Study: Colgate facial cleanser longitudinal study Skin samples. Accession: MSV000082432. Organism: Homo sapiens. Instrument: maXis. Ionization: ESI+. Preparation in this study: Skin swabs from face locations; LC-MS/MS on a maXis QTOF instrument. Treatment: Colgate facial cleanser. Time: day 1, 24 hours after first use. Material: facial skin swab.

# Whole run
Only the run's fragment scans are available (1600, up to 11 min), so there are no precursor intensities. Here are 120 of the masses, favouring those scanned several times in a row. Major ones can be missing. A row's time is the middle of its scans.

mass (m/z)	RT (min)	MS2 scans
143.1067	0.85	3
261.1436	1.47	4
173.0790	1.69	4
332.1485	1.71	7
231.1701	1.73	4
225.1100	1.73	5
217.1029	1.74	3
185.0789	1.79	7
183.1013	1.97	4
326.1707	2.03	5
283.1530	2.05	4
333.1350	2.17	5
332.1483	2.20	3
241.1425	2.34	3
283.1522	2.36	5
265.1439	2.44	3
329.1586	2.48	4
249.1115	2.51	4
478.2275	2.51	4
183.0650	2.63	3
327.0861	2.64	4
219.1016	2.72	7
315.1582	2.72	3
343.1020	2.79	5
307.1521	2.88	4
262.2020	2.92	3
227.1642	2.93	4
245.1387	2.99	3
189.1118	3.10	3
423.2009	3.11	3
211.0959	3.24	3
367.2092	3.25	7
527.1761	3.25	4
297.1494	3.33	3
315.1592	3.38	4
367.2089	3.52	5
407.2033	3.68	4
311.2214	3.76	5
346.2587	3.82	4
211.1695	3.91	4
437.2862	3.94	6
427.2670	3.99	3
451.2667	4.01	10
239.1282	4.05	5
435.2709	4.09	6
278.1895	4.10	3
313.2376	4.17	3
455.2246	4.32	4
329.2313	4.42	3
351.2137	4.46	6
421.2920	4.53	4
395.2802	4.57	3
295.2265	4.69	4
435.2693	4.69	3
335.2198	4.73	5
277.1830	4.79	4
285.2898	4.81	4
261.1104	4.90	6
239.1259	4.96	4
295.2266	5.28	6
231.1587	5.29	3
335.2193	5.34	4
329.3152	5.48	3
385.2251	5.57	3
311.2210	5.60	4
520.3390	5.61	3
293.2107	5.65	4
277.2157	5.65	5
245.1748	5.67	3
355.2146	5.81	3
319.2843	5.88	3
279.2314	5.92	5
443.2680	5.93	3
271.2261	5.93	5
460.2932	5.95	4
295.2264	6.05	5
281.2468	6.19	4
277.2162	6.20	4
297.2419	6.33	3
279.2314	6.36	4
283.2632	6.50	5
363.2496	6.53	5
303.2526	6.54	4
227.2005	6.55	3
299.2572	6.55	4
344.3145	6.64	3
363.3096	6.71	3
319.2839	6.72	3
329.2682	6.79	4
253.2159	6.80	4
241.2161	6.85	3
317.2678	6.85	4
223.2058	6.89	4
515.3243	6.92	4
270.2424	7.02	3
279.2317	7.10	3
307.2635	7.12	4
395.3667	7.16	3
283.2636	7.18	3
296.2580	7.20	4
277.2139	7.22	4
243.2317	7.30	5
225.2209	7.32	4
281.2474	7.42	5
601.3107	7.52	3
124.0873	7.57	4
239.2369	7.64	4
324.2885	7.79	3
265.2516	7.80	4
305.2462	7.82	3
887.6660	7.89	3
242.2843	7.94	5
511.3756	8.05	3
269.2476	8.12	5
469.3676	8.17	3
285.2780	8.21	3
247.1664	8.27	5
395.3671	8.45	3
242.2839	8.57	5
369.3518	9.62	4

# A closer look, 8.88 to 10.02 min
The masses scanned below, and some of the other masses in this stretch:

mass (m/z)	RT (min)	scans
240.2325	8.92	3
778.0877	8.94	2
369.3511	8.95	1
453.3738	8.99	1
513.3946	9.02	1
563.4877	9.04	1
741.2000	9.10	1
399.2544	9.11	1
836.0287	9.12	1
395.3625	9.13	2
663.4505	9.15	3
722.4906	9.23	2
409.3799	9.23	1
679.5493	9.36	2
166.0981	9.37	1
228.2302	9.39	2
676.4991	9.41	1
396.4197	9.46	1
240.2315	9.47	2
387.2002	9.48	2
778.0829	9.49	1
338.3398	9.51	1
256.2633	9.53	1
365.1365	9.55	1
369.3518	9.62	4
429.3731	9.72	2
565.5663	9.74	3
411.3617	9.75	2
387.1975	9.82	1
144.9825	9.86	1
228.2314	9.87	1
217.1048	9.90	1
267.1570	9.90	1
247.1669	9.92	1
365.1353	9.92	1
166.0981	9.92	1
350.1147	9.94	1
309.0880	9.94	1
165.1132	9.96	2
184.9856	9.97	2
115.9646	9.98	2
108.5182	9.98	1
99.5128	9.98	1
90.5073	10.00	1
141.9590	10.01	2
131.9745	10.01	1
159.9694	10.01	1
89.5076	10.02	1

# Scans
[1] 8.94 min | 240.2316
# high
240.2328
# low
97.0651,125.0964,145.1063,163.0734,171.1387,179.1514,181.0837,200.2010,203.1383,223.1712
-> Best ion formula, uncertain: C15H30NO+. A better scan would help confirm this.

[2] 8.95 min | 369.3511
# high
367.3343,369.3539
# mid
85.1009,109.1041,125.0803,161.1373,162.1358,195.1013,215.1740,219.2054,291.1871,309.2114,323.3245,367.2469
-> Best ion formula, uncertain: C27H45+. A better scan would help confirm this.

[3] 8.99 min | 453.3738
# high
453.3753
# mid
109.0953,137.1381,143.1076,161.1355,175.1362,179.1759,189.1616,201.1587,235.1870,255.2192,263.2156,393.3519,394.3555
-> Best ion formula, uncertain: C31H49O2+. Much of the strong signal is not assigned to this ion.

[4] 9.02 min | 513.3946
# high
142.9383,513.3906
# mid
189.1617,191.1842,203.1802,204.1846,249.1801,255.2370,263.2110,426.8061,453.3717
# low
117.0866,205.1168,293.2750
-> Best ion formula, uncertain: C33H53O4+. Much of the strong signal is not assigned to this ion.

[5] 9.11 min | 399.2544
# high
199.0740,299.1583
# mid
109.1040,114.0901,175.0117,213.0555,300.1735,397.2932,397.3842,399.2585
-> Best ion formula, uncertain: C25H35O4+. A better scan would help confirm this.

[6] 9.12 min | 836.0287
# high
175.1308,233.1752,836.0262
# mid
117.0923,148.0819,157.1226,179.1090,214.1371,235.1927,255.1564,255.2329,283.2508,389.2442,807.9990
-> Mass differences fit C2H4 to 807.9990.

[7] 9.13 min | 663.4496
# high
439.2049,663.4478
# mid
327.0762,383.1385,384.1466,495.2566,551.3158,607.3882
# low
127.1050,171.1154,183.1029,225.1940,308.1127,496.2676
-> Assigned ions: 607.3882 C38H56O4P+, 439.2049 C26H32O4P+, 383.1385 C22H24O4P+. C42H64O4P+; most likely C42H63O4P as [M+H]+. No structure assigned.

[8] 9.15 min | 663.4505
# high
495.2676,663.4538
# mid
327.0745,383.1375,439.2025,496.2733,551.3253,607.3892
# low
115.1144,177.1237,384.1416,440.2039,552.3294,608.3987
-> [M+H]+ of C42H63O4P. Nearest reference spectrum Tris(2,4-di-tert-butylphenyl)phosphate, CC(C)(C)c1ccc(OP(=O)(Oc2ccc(C(C)(C)C)cc2C(C)(C)C)Oc2ccc(C(C)(C)C)cc2C(C)(C)C)c(C(C)(C)C)c1; the fit is partial, so an isomer is as likely. Belongs to Organic phosphoric acids and derivatives.

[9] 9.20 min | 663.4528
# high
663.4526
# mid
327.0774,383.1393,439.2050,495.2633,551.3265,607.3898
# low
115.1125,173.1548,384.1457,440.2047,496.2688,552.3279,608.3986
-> Assigned product ions: 607.3898 C38H56O4P+, 495.2633 C30H40O4P+, 383.1393 C22H24O4P+. [M+H]+ of C42H63O4P. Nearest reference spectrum Tris(2,4-di-tert-butylphenyl)phosphate, c1cc(OP(=O)(Oc2ccc(C(C)(C)C)cc2C(C)(C)C)Oc2ccc(C(C)(C)C)cc2C(C)(C)C)c(C(C)(C)C)cc1C(C)(C)C; the fit is partial, so an isomer is as likely. Class: Organic phosphoric acids and derivatives.

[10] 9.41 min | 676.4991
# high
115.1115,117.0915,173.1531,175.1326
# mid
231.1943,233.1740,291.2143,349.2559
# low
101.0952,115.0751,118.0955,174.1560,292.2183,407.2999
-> Formula candidates: C36H70NO10+, score 0.19.

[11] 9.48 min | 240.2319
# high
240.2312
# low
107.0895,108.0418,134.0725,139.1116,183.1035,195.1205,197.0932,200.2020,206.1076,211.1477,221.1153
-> Peaks explained: 200.2020 C12H26NO+, 139.1116 C9H15O+. Best ion formula, uncertain: C15H30NO+.

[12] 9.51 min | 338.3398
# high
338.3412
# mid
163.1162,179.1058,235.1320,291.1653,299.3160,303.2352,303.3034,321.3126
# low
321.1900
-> Composition C22H44NO+; not identified further. A better scan would help confirm this.

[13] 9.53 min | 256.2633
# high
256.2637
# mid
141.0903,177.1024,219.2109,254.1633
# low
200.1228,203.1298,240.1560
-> Best ion formula, uncertain: C16H34NO+.

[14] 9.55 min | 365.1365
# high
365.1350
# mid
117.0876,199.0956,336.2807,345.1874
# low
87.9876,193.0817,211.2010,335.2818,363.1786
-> Best ion formula, uncertain: C20H22NaO5+. This ion alone may not settle the call.

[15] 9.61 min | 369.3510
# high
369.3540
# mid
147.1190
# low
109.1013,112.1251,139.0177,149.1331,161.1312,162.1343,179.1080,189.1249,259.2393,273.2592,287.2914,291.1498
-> Best ion formula, uncertain: C27H45+.

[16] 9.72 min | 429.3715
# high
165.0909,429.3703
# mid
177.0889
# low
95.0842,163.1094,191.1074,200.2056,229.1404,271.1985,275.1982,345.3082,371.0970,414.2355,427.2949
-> Composition C29H49O2+; not identified further.

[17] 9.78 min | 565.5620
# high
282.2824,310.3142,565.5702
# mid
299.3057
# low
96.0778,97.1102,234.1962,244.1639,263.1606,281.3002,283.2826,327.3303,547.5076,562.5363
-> Composition C36H73N2O2+; not identified further. A better scan would help confirm this. Much of the strong signal is not assigned to this ion.

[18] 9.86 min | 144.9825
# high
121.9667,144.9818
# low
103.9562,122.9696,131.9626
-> Best ion formula, uncertain: C5H2N2NaS+. A better scan would help confirm this.

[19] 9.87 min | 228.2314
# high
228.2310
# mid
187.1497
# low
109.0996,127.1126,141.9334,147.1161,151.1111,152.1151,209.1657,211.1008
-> Best ion formula, uncertain: C14H30NO+.

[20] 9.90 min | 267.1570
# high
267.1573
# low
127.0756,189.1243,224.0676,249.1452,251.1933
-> Best ion formula, uncertain: C13H24NaO4+. A better scan would help confirm this. Estimated probability 0.79.
Structure candidates for C13H24O4 [M+Na]+, most likely first:
CC(C)C(O)C1(C)CCC(C(=O)O)C(C)(C)O1 (10%)
6-(1-hydroxybutyl)-2,2,6-trimethyloxane-3-carboxylic acid, CCCC(O)C1(C)CCC(C(=O)O)C(C)(C)O1 (4%)
methyl 7-(2,2-dimethyl-1,3-dioxolan-4-yl)heptanoate, COC(=O)CCCCCCC1COC(C)(C)O1 (3%)
other (83%)

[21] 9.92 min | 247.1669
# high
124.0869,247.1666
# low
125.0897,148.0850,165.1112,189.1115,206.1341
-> Composition C12H19N6+; not identified further. A better scan would help confirm this. Estimated probability 0.95.

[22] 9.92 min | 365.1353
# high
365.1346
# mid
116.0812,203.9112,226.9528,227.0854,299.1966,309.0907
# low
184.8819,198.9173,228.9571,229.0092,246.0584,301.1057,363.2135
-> Best ion formula, uncertain: C20H22NaO5+. This ion alone may not settle the call. Much of the strong signal is not assigned to this ion.

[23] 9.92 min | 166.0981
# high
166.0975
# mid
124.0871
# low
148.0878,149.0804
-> C8H12N3O+; most likely C8H11N3O as [M+H]+. No structure assigned. A better scan would help confirm this. Estimated probability 0.70.

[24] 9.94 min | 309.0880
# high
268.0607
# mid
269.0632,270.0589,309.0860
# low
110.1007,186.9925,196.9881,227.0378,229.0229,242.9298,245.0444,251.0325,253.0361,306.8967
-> Best ion formula, uncertain: C17H14ClN4+. A better scan would help confirm this. Much of the strong signal is not assigned to this ion.

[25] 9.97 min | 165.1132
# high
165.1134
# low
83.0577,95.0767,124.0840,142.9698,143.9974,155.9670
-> Best ion formula, uncertain: C8H13N4+. A better scan would help confirm this.

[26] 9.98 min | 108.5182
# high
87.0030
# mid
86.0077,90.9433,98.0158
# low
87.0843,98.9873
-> Reads as inorganic or metal-containing ion. A better scan would help confirm this. Estimated probability 0.76.

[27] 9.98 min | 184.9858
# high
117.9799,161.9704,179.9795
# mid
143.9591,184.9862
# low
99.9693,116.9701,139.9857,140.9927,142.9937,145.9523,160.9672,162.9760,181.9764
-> Reads as inorganic or metal-containing ion. Estimated probability 0.80.

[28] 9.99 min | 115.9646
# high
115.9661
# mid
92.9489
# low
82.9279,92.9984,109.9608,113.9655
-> Reads as inorganic or metal-containing ion. Estimated probability 0.80.

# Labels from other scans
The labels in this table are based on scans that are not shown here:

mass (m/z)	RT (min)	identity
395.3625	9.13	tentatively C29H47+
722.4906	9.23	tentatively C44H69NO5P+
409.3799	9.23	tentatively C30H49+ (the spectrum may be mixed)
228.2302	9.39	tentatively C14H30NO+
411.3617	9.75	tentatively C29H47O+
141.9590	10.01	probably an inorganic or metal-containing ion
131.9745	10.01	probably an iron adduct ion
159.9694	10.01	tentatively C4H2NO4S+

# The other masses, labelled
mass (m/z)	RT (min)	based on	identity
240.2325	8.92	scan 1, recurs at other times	tentatively C15H30NO+ (perhaps background, or a peak's tail)
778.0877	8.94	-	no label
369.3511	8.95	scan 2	tentatively C27H45+
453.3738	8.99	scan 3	tentatively C31H49O2+ (the spectrum may be mixed)
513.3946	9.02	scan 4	tentatively C33H53O4+ (the spectrum may be mixed)
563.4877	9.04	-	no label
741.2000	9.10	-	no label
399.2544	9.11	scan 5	tentatively C25H35O4+
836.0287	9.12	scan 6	no label
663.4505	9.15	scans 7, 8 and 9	tentatively Tris(2,4-di-tert-butylphenyl)phosphate or an isomer, C42H63O4P [M+H]+, usually a lab contaminant
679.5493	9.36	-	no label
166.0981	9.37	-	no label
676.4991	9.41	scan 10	no label
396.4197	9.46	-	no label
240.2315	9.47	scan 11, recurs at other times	tentatively C15H30NO+ (perhaps background, or a peak's tail)
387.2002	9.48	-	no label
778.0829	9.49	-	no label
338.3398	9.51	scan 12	probably C22H44NO+
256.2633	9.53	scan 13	tentatively C16H34NO+
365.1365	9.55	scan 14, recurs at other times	tentatively C20H22NaO5+ (perhaps background, or a peak's tail)
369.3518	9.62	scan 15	tentatively C27H45+
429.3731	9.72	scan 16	probably C29H49O2+
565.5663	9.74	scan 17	probably C36H73N2O2+ (the spectrum may be mixed)
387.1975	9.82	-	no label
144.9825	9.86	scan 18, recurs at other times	tentatively C5H2N2NaS+ (perhaps background, or a peak's tail)
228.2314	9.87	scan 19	tentatively C14H30NO+
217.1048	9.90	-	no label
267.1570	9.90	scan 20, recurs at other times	tentatively C13H24NaO4+ (perhaps background, or a peak's tail)
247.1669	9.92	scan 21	probably C12H19N6+
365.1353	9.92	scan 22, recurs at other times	tentatively C20H22NaO5+ (the spectrum may be mixed) (perhaps background, or a peak's tail)
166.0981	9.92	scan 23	probably C8H11N3O [M+H]+
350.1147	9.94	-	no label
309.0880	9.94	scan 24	tentatively C17H14ClN4+ (the spectrum may be mixed)
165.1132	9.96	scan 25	tentatively C8H13N4+
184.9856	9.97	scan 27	probably an inorganic or metal-containing ion
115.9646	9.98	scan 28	probably an inorganic or metal-containing ion
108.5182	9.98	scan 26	probably an inorganic or metal-containing ion
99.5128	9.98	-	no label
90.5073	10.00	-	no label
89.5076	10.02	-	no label